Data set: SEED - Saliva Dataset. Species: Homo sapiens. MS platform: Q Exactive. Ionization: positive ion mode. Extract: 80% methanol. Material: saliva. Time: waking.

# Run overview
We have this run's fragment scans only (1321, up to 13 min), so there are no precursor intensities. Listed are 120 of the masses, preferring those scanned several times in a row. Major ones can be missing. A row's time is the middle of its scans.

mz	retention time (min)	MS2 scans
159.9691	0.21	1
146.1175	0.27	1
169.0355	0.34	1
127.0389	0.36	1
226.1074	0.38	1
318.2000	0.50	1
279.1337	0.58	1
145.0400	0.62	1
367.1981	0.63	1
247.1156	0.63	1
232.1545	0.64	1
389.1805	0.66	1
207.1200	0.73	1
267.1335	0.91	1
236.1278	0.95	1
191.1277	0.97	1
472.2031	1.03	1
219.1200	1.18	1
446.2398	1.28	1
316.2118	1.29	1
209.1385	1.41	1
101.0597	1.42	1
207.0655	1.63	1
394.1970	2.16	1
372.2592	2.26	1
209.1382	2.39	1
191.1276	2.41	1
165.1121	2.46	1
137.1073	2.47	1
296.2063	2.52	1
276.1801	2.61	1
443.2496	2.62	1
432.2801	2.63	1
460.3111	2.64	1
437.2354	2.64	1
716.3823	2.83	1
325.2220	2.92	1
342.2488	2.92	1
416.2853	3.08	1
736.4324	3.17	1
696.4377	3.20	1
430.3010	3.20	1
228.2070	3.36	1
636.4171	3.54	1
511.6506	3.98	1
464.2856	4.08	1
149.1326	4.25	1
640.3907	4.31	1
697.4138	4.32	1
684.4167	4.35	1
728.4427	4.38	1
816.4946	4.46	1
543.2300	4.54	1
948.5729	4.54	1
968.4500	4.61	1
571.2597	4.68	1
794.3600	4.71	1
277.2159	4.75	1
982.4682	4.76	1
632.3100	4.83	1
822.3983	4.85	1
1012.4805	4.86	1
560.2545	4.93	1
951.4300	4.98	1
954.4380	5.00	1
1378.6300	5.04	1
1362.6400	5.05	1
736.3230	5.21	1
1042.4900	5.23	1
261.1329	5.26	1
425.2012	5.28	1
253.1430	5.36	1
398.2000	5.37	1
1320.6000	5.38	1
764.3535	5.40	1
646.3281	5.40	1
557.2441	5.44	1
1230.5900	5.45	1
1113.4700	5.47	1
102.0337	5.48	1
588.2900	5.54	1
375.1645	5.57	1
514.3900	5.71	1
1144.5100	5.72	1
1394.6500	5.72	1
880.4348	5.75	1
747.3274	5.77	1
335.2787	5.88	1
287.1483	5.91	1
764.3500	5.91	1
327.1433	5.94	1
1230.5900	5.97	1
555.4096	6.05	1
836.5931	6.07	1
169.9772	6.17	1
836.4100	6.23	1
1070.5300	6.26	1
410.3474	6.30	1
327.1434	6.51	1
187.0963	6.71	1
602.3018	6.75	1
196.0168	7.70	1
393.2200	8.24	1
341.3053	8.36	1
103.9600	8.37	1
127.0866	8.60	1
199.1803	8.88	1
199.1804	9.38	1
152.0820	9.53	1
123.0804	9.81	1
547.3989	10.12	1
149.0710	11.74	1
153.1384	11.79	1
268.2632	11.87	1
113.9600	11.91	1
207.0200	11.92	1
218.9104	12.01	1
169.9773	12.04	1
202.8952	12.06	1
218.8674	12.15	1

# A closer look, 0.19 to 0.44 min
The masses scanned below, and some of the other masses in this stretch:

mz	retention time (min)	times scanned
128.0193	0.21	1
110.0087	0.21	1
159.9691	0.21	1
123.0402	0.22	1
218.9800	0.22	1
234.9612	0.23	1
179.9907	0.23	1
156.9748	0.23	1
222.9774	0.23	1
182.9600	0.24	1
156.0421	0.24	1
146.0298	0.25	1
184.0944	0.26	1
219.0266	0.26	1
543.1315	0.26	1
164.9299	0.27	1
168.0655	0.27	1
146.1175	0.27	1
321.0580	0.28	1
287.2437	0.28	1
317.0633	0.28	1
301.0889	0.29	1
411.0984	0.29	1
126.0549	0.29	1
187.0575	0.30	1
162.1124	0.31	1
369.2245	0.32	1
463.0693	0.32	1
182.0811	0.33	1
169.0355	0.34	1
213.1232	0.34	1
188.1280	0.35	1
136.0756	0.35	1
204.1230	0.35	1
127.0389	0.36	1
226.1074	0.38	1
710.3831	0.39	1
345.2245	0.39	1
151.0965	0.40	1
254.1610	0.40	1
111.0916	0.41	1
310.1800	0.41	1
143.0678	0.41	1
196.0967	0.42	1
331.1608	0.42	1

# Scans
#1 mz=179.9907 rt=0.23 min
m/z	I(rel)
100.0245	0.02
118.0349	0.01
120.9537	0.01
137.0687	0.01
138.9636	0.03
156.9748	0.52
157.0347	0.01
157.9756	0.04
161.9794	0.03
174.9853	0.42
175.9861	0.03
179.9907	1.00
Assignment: Likely inorganic or metal-containing ion.

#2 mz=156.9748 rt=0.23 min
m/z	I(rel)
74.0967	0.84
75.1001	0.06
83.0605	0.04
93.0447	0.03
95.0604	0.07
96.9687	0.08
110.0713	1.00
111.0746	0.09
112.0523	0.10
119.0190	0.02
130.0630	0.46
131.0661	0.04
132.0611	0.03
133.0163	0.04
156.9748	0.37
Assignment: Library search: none. Formula: undetermined.

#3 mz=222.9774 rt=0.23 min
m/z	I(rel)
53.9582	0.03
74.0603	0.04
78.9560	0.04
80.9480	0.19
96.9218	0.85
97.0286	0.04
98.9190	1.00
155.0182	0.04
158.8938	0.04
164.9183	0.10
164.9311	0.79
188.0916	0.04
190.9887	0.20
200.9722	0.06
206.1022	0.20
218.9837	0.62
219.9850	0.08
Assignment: Likely inorganic or metal-containing ion.

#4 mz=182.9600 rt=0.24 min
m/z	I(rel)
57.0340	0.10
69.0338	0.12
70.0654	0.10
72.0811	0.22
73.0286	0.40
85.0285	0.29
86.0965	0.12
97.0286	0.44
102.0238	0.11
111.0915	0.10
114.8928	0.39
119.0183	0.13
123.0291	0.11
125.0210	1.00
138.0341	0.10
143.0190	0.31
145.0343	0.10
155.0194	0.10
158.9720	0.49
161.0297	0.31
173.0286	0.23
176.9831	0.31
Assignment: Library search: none. Formula: undetermined.

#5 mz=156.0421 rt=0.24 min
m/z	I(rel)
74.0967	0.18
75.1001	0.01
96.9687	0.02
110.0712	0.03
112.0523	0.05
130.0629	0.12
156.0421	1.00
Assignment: Likely inorganic or metal-containing ion. A better scan would help confirm this.

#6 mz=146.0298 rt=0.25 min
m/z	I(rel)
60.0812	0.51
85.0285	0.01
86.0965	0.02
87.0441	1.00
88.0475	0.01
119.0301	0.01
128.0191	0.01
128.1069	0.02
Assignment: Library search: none. Formula: undetermined.

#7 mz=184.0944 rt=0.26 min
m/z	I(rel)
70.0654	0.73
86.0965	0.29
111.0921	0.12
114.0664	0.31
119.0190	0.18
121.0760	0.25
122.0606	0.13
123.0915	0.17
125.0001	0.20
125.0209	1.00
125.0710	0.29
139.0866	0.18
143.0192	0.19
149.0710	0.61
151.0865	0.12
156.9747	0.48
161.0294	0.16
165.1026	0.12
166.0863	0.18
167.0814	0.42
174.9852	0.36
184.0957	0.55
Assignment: Ion formula C7H15NNaO3+; adduct and structure open. A better scan would help confirm this.

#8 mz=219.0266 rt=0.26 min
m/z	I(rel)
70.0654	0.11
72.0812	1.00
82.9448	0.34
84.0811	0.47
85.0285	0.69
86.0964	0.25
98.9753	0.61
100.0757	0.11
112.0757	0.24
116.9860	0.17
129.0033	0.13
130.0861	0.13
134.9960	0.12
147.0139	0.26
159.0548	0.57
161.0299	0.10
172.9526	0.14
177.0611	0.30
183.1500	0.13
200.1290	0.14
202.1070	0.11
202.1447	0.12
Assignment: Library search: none. Formula: undetermined. Low-mass fragments fit 85.0285 C4H5O2+, 70.0654 C4H8N+.

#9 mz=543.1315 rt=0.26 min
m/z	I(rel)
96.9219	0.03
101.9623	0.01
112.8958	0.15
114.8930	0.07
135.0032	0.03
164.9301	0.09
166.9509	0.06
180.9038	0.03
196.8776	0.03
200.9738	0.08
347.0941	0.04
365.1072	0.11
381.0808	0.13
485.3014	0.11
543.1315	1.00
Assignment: Best ion formula, uncertain: C21H28NaO15+.

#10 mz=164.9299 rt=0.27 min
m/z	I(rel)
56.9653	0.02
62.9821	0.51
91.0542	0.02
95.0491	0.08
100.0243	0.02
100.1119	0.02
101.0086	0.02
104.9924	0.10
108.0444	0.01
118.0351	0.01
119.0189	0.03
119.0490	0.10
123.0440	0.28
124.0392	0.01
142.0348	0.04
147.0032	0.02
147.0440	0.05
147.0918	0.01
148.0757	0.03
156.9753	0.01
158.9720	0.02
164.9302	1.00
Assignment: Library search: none. Formula: undetermined.

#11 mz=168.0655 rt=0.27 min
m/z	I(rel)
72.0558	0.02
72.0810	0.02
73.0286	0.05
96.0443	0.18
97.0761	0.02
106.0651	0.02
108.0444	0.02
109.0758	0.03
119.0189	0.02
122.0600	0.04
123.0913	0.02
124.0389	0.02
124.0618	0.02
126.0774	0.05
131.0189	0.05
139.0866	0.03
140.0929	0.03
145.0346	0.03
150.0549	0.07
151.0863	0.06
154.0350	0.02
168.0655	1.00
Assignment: Ion C8H10NO3+, likely [M+H]+ of C8H9NO3; structure open.
Assigned peaks:
  73.0286 C3H5O2+
  96.0443 C5H6NO+
  106.0651 C7H8N+
  108.0444 C6H6NO+
  122.0600 C7H8NO+
  124.0389 C6H6NO2+
  150.0549 C8H8NO2+
  168.0655 C8H10NO3+ precursor

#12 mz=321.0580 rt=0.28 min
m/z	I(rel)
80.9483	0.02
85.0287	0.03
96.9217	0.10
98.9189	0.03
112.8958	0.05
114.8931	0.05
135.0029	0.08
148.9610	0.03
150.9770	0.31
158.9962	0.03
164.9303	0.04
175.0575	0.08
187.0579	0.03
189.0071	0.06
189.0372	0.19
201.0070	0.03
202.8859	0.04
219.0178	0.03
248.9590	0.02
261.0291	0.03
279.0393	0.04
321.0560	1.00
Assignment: Likely inorganic or metal-containing ion. A better scan would help confirm this.

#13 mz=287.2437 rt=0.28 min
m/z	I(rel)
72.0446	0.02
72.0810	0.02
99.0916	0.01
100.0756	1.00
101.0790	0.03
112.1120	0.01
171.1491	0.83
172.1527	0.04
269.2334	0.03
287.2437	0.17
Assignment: Likely N1,N12-Diacetylspermine, CC(=O)NCCCNCCCCNCCCNC(C)=O (C14H30N4O2, [M+H]+).
Assigned peaks:
  100.0756 C5H10NO+ (*CCCNC(C)=O)
  171.1491 C9H19N2O+ (*CCCCNCCCNC(C)=O)
  287.2437 C14H31N4O2+ precursor
Possible structures for C14H30N4O2 [M+H]+ (probability):
  0.73 N1,N12-Diacetylspermine, CC(=O)NCCCNCCCCNCCCNC(C)=O
  0.27 none of these

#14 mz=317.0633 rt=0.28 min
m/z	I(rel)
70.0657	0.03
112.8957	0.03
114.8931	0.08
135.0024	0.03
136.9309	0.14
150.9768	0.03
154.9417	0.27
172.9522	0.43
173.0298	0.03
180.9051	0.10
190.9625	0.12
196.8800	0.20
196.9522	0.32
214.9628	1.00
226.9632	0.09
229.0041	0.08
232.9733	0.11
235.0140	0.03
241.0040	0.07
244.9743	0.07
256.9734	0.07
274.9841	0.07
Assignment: Likely inorganic or metal-containing ion.

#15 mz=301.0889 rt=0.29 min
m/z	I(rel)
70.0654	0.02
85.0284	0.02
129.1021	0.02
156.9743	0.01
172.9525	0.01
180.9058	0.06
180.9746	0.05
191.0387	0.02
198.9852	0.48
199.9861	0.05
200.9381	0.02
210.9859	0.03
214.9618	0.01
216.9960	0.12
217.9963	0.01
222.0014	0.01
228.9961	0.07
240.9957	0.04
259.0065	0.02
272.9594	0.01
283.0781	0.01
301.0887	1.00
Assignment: Ion C11H18NaO8+, likely [M+Na]+ of C11H18O8; structure open. This ion alone may not settle the call.
Assigned peaks:
  198.9852 C5H4NaO7+
  216.9960 C5H6NaO8+
  228.9961 C6H6NaO8+
  301.0887 C11H18NaO8+ precursor

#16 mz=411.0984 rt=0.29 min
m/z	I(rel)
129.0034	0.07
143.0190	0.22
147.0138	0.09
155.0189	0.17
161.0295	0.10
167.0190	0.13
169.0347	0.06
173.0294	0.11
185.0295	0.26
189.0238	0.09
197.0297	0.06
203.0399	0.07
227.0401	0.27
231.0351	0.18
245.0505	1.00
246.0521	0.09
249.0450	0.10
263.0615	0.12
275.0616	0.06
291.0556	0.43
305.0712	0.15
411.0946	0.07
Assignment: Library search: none. Candidate ion formulas, none certain: C15H24ClN2O7S+ 0.13. Neutral losses: C6H10O5 to 249.0450, C6H12O6 to 231.0351.

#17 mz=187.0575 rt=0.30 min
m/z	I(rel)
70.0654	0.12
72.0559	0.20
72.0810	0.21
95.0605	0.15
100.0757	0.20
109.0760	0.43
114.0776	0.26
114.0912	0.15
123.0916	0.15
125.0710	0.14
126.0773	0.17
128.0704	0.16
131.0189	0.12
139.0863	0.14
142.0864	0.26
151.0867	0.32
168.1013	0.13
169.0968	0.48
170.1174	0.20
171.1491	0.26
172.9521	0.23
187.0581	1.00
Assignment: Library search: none. Formula: undetermined. Low-mass fragments fit 95.0605 C5H7N2+, 72.0559 C2H6N3+.

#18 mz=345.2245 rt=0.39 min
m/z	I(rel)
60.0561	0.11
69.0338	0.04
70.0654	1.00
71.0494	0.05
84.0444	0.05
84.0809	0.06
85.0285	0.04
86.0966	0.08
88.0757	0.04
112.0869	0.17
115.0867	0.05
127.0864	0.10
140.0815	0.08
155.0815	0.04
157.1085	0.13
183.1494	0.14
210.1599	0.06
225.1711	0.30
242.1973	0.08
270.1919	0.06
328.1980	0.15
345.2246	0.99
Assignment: [M+H]+ of C14H28N6O4; a weak lead is Arg-Leu-Gly, CC(C)CC(NC(=O)C(N)CCCN=C(N)N)C(=O)NCC(=O)O or something close to it.
Assigned peaks:
  70.0654 C4H8N+
  71.0494 C4H7O+
  84.0444 C4H6NO+
  84.0809 C5H10N+
  85.0285 C4H5O2+
  86.0966 C5H12N+
  112.0869 C5H10N3+
  115.0867 C5H11N2O+
  127.0864 C6H11N2O+
  140.0815 C6H10N3O+
  157.1085 C6H13N4O+
  183.1494 C10H19N2O+
  210.1599 C11H20N3O+
  225.1711 C11H21N4O+
  242.1973 C11H24N5O+
  270.1919 C12H24N5O2+
  328.1980 C14H26N5O4+
  345.2246 C14H29N6O4+ precursor
Possible structures for C14H28N6O4 [M+H]+ (probability):
  0.19 Arg-Leu-Gly, CC(C)CC(NC(=O)C(N)CCCN=C(N)N)C(=O)NCC(=O)O
  0.08 Arg-Ile-Gly, CCC(C)C(NC(=O)C(N)CCCN=C(N)N)C(=O)NCC(=O)O
  0.73 none of these

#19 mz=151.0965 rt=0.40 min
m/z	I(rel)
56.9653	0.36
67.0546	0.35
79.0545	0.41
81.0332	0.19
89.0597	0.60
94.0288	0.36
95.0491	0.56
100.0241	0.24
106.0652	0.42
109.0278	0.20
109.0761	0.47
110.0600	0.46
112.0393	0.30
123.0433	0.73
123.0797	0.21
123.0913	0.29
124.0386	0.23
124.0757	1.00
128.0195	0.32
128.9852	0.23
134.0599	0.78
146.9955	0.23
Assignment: Best ion formula, uncertain: C6H15O4+. A better scan would help confirm this.

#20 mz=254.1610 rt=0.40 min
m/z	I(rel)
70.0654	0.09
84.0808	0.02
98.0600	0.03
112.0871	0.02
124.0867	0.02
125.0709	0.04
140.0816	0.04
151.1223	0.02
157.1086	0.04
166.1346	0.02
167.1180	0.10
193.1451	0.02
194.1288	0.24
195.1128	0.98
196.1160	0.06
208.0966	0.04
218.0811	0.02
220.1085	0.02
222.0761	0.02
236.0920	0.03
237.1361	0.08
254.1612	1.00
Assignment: [M+H]+ of C11H19N5O2; a weak lead is Verpacamide A, NC(N)=NCCCC1NC(=O)C2CCCN2C1=O or something close to it.
Assigned peaks:
  70.0654 C4H8N+
  157.1086 C6H13N4O+
  167.1180 C9H15N2O+
  194.1288 C10H16N3O+
  195.1128 C10H15N2O2+
  254.1612 C11H20N5O2+ precursor

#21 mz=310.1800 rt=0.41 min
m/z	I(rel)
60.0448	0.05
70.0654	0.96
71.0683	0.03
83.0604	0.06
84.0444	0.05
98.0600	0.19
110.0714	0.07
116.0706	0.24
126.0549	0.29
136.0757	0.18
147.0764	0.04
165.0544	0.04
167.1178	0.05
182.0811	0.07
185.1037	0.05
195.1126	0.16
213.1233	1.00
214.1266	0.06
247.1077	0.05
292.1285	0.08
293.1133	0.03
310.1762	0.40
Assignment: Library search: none. Formula: undetermined. Low-mass fragments fit 136.0757 C8H10NO+, 126.0549 C6H8NO2+, 116.0706 C5H10NO2+, 110.0714 C5H8N3+, 98.0600 C5H8NO+, 84.0444 C4H6NO+, 83.0604 C4H7N2+, 70.0654 C4H8N+, 60.0448 C2H6NO+.

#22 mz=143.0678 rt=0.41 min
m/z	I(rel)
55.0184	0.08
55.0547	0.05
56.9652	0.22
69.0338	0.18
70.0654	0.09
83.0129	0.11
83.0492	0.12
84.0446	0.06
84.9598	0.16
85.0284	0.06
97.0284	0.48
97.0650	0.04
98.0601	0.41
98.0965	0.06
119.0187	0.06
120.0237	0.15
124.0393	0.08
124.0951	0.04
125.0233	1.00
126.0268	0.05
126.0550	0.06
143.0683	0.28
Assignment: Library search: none. Formula: undetermined. Low-mass fragments fit 98.0601 C5H8NO+, 97.0284 C5H5O2+, 85.0284 C4H5O2+, 84.0446 C4H6NO+, 83.0129 C4H3O2+, 70.0654 C4H8N+, 69.0338 C4H5O+.

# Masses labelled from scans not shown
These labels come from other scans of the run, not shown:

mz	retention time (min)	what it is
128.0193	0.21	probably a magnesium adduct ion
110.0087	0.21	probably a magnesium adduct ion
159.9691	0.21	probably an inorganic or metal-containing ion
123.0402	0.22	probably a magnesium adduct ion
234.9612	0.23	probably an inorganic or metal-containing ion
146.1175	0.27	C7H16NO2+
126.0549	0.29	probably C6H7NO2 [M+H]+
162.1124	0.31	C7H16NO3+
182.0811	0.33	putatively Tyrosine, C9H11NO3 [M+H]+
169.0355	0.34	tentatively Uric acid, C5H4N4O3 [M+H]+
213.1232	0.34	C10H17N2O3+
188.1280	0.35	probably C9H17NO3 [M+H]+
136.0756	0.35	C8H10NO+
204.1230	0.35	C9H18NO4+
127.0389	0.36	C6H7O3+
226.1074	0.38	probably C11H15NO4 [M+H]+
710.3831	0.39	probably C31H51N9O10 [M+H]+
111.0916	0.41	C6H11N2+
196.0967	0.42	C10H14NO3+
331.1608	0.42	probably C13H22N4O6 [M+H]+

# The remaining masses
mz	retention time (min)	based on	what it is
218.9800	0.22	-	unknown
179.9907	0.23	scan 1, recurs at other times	probably an inorganic or metal-containing ion (perhaps background, or a peak's tail)
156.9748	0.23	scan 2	unknown
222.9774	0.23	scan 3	probably an inorganic or metal-containing ion
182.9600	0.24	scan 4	unknown
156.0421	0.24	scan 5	probably an inorganic or metal-containing ion
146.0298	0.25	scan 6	unknown
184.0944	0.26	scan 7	probably C7H15NNaO3+
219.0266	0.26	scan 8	unknown
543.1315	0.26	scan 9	tentatively C21H28NaO15+
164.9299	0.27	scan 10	unknown
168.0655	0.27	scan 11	probably C8H9NO3 [M+H]+
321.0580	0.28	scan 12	probably an inorganic or metal-containing ion
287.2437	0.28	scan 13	likely N1,N12-Diacetylspermine, C14H30N4O2 [M+H]+
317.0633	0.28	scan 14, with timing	probably [M+K]+ of the molecule that gives 301.0889 (C11H18O8)
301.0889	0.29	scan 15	probably C11H18O8 [M+Na]+
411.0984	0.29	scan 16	unknown
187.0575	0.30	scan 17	unknown
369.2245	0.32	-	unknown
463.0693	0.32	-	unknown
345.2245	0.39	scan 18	tentatively Arg-Leu-Gly or an isomer, C14H28N6O4 [M+H]+
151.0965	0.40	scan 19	tentatively C6H15O4+
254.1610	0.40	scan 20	tentatively Verpacamide A or an isomer, C11H19N5O2 [M+H]+
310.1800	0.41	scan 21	unknown
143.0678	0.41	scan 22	unknown

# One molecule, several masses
- At 0.29 min, 2 masses probably come from one molecule, C11H18O8: 301.0889 [M+Na]+ and 317.0633 [M+K]+.